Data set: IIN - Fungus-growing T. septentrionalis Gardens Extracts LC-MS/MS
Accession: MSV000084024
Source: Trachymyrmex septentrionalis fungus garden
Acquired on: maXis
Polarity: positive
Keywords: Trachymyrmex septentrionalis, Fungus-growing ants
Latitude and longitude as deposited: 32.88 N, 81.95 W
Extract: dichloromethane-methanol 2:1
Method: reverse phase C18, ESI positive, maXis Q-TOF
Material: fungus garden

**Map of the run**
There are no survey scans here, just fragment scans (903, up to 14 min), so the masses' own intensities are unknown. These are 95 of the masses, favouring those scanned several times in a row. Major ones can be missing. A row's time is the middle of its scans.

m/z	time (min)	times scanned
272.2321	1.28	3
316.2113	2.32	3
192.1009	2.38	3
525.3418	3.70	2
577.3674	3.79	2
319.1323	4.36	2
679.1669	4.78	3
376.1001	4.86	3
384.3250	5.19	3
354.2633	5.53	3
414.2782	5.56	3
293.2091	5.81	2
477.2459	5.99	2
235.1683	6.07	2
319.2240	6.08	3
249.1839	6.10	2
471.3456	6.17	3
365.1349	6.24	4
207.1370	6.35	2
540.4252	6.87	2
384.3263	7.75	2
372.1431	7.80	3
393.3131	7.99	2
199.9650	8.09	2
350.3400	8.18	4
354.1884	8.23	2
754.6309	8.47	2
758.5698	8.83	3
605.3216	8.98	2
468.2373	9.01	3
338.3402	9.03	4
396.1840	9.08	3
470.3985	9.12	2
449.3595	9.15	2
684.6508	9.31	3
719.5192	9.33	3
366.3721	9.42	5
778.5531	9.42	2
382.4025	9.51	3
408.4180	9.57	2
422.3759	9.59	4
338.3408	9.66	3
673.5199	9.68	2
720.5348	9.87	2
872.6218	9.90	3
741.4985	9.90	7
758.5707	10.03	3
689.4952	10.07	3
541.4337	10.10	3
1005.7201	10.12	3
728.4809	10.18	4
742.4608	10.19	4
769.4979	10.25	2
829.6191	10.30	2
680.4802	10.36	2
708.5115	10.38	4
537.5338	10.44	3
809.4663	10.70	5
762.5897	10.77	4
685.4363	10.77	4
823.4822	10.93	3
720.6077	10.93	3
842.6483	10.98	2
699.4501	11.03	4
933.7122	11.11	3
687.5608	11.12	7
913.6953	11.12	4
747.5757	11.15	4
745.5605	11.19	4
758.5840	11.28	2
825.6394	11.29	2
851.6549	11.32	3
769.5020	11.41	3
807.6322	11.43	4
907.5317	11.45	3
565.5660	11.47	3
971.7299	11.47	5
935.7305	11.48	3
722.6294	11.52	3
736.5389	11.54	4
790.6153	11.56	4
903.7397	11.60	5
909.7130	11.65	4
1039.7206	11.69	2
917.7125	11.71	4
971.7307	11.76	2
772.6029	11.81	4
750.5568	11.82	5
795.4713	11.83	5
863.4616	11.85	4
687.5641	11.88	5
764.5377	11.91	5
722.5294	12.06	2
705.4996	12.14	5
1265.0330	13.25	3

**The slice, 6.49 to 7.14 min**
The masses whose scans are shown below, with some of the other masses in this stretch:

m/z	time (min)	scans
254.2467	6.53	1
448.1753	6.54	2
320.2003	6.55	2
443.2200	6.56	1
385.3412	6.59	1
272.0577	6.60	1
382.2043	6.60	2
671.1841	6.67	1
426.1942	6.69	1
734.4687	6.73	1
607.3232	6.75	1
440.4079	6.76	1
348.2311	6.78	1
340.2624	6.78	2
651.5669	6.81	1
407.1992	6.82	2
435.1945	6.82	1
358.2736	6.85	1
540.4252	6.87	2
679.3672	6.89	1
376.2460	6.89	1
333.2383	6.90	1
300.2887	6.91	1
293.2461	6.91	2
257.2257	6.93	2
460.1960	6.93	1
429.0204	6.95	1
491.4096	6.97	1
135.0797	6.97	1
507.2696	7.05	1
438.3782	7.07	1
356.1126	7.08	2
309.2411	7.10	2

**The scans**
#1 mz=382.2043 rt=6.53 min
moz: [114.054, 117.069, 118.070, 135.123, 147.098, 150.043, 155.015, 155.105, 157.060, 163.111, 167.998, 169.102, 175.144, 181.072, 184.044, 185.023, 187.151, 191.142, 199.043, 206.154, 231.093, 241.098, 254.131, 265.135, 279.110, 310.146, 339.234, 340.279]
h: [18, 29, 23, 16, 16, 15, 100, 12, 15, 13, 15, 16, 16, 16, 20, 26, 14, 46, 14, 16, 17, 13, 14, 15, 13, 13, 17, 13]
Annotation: Low-mass fragments fit 169.102 C13H13+.

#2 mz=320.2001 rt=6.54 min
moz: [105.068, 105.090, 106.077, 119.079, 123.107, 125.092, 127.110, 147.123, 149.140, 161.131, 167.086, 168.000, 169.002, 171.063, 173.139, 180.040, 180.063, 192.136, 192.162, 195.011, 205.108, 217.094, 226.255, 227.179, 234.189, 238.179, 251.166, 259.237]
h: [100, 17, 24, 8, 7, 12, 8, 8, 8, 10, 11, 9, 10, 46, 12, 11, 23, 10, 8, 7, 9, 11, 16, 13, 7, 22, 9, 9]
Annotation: Low-mass fragments fit 149.140 C5H17N4O+, 147.123 C5H15N4O+, 105.090 C5H13O2+.

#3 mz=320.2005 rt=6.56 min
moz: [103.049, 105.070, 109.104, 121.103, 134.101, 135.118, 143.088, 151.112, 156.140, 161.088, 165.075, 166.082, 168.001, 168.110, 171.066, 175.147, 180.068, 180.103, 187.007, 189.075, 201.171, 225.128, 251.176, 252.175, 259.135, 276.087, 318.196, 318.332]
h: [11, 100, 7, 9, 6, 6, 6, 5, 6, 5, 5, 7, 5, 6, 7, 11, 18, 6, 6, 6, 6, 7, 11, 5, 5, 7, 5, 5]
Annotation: Best ion formula, uncertain: C22H26NO+.
Fragment ions: m/z 105.070 C8H9+; m/z 151.112 C10H15O+; m/z 175.147 C13H19+; m/z 225.128 C16H17O+ (C6H9N lost); m/z 252.175 C18H22N+ (C4H4O lost)

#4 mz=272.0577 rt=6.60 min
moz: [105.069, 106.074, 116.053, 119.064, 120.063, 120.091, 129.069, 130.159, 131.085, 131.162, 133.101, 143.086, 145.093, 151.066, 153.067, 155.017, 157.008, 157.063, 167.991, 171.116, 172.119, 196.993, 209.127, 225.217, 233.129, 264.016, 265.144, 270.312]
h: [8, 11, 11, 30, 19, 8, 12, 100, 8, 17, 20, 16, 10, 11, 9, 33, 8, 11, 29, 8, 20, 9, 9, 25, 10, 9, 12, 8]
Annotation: Low-mass fragments fit 143.086 C11H11+, 133.101 C10H13+, 131.085 C10H11+.

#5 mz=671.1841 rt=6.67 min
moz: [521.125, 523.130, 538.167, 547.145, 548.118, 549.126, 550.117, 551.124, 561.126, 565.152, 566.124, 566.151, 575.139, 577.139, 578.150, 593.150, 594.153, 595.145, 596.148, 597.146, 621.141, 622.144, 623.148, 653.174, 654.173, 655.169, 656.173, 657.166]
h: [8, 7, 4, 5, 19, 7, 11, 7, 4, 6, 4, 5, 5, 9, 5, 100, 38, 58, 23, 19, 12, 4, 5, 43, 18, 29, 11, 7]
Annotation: Precursor loses H2O to 653.174. Ranked ion formulas (unconfirmed): C30H31N4O14+, score 0.12.

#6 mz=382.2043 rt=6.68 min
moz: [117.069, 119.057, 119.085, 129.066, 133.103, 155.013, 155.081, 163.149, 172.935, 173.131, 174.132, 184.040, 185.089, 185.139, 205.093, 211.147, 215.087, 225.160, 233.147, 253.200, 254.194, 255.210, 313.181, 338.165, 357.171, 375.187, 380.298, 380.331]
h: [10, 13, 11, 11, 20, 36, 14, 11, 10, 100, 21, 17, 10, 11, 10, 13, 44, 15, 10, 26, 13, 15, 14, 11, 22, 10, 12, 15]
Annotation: Best ion formula, uncertain: C20H32NO4S+.
Fragment ions: m/z 117.069 C9H9+; m/z 119.085 C9H11+; m/z 133.103 C7H17S+; m/z 163.149 C12H19+; m/z 173.131 C13H17+; m/z 184.040 C11H6NO2+; m/z 211.147 C16H19+; m/z 253.200 C16H29S+; m/z 254.194 C15H28NS+; m/z 255.210 C19H27+

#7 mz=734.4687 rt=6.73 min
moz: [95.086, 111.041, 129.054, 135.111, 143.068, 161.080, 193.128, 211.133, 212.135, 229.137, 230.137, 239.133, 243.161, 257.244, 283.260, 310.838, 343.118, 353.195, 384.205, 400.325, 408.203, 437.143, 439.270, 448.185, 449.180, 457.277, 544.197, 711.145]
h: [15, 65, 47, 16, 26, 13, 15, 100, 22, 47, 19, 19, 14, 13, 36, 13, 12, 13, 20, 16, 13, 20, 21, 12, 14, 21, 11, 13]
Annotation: Low-mass fragments fit 135.111 C5H15N2O2+, 95.086 C7H11+.

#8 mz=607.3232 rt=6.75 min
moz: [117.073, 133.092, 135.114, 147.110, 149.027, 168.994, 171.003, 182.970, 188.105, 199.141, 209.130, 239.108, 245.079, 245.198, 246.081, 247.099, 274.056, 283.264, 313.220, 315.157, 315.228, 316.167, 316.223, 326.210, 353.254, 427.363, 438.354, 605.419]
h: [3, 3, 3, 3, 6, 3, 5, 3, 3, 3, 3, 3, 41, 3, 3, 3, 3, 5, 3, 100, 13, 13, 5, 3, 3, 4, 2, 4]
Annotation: Ion formula C34H48NaO8+; adduct and structure open.
Fragment ions: m/z 283.264 C18H35O2+; m/z 315.228 C19H32NaO2+

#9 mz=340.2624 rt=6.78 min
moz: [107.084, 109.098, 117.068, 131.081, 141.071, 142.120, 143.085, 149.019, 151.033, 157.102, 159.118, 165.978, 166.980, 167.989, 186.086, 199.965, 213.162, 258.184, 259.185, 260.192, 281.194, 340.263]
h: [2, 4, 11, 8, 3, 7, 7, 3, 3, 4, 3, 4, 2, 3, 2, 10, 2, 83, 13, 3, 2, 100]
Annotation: Best ion formula, uncertain: C23H34NO+. Another ion of the same compound would help confirm this.
Fragment ions: m/z 143.085 C11H11+; m/z 157.102 C12H13+; m/z 258.184 C17H24NO+ (C6H10 lost); m/z 340.263 C23H34NO+ (precursor)

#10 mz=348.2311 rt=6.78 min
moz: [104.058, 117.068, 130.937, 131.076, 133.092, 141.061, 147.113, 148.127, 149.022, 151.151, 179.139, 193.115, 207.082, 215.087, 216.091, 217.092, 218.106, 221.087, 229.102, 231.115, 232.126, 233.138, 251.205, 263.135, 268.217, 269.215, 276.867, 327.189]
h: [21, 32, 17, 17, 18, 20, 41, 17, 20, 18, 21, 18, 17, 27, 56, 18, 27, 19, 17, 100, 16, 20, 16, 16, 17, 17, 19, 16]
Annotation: Best ion formula, uncertain: C24H30NO+. Some main peaks are unassigned, so the spectrum may be mixed.

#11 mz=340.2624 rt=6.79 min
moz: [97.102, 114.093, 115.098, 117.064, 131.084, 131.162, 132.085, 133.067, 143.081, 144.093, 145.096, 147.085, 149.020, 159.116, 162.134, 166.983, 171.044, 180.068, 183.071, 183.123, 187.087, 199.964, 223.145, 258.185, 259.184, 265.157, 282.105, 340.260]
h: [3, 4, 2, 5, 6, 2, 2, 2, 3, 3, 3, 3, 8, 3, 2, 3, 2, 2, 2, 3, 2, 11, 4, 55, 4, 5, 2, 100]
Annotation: Ranked ion formulas (unconfirmed): C23H34NO+, score 0.35.

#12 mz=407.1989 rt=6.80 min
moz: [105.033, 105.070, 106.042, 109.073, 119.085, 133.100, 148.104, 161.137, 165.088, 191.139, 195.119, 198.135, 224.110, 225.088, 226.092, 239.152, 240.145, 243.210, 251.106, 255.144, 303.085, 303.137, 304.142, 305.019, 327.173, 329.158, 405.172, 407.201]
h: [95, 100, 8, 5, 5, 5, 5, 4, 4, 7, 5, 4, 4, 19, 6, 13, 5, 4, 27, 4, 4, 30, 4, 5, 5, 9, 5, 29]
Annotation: Likely formula C29H26O2 ([M+H]+, ion C29H27O2+).
Fragment ions: m/z 105.033 C7H5O+; m/z 105.070 C8H9+; m/z 119.085 C9H11+; m/z 133.100 C10H13+; m/z 251.106 C17H15O2+; m/z 303.137 C21H19O2+; m/z 327.173 C24H23O+ (C5H4O lost); m/z 407.201 C29H27O2+ (precursor)

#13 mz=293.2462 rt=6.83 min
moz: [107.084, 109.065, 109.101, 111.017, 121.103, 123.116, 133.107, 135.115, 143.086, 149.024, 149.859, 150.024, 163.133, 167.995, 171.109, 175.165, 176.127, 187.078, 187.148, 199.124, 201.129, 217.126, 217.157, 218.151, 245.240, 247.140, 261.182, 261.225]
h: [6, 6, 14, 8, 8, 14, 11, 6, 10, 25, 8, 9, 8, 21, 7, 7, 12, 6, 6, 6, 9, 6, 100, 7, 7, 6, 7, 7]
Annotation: Not annotated.

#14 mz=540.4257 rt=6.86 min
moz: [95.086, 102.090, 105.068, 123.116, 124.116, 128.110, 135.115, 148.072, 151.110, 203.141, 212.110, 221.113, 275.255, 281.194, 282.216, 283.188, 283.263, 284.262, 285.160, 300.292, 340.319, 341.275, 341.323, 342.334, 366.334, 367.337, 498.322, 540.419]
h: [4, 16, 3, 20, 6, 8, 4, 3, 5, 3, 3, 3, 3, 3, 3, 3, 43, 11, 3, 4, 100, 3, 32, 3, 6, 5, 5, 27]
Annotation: Likely formula C31H57NO6 ([M+H]+, ion C31H58NO6+).
Fragment ions: m/z 102.090 C5H12NO+; m/z 123.116 C9H15+; m/z 283.263 C18H35O2+; m/z 340.319 C21H42NO2+; m/z 366.334 C23H44NO2+
Structure candidates for C31H57NO6 [M+H]+, most likely first: CCCCCCCCCCCCCCCC(=O)OCCN1C(C)(C)CC(OC(=O)CCC(=O)O)CC1(C)C (in silico) 0.23; not listed 0.77

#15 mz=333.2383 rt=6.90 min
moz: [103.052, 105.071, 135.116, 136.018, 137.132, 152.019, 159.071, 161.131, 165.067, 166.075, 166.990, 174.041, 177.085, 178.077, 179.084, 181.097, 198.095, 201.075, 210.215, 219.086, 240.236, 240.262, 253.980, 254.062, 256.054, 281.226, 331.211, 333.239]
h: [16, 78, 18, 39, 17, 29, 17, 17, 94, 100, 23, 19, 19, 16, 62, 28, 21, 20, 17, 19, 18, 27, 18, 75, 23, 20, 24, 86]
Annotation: Best ion formula, uncertain: C19H34NaO3+. Another ion of the same compound would help confirm this.

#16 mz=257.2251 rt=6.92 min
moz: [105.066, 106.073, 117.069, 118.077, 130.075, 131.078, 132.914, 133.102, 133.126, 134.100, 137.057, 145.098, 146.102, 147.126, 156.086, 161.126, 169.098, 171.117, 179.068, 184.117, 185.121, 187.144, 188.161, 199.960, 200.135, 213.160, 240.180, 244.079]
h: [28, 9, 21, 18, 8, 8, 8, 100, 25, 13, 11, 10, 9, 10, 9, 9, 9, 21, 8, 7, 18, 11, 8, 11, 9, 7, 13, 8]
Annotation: Low-mass fragments fit 171.117 C13H15+, 133.102 C10H13+. Ranked ion formulas (unconfirmed): C19H29+, score 0.26.

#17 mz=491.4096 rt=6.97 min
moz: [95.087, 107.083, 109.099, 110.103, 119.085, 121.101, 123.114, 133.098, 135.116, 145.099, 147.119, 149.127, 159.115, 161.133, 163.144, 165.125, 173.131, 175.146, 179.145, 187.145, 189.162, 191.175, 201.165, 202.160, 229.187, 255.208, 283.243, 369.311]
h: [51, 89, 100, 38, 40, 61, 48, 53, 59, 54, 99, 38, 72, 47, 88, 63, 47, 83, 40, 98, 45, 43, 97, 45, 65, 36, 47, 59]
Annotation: Best ion formula, uncertain: C31H55O4+. Some main peaks are unassigned, so the spectrum may be mixed.

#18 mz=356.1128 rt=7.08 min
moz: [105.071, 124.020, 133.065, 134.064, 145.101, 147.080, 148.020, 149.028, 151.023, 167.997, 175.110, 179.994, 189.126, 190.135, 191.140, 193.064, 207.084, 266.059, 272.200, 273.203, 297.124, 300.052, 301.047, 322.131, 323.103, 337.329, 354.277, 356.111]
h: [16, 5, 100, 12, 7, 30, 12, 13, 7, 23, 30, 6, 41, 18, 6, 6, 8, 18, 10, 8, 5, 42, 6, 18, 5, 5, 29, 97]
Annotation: Best ion formula, uncertain: C20H22NOS2+.
Fragment ions: m/z 105.071 C8H9+; m/z 133.065 C9H9O+; m/z 134.064 C5H12NOS+; m/z 145.101 C11H13+; m/z 147.080 C10H11O+; m/z 148.020 C8H6NS+; m/z 175.110 C12H15O+; m/z 179.994 C8H6NS2+; m/z 189.126 C13H17O+; m/z 193.064 C14H9O+; m/z 207.084 C12H15OS+; m/z 300.052 C16H14NOS2+ (C4H8 lost); m/z 356.111 C20H22NOS2+ (precursor)

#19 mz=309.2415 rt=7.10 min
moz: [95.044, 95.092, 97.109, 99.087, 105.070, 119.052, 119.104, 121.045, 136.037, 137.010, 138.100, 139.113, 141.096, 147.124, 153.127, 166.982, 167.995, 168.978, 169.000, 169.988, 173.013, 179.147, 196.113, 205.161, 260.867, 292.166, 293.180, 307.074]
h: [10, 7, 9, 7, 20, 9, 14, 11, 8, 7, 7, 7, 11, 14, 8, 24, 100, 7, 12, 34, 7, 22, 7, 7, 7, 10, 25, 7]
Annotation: Low-mass fragments fit 147.124 C5H15N4O+, 105.070 C8H9+.

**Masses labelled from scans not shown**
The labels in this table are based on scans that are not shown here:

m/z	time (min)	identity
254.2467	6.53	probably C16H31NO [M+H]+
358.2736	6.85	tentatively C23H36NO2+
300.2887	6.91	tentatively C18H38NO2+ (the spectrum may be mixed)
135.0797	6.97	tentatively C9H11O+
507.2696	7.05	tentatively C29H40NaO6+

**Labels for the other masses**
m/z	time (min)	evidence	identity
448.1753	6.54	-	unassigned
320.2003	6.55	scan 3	tentatively C22H26NO+
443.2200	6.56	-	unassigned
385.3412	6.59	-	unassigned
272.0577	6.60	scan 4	unassigned
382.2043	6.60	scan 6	tentatively C20H32NO4S+
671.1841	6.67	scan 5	unassigned
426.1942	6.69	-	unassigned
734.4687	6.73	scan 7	unassigned
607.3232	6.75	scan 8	C34H48NaO8+
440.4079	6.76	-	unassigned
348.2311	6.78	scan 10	tentatively C24H30NO+ (the spectrum may be mixed)
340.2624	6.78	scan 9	tentatively C23H34NO+
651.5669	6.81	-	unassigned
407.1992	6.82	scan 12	probably C29H26O2 [M+H]+
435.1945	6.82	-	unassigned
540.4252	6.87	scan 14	probably C31H57NO6 [M+H]+
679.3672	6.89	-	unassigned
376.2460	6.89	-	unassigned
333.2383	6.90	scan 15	tentatively C19H34NaO3+
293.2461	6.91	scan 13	unassigned
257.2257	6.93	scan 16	unassigned
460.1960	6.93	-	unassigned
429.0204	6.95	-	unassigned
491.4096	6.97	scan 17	tentatively C31H55O4+ (the spectrum may be mixed)
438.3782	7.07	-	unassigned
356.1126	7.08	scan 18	tentatively C20H22NOS2+
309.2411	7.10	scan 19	unassigned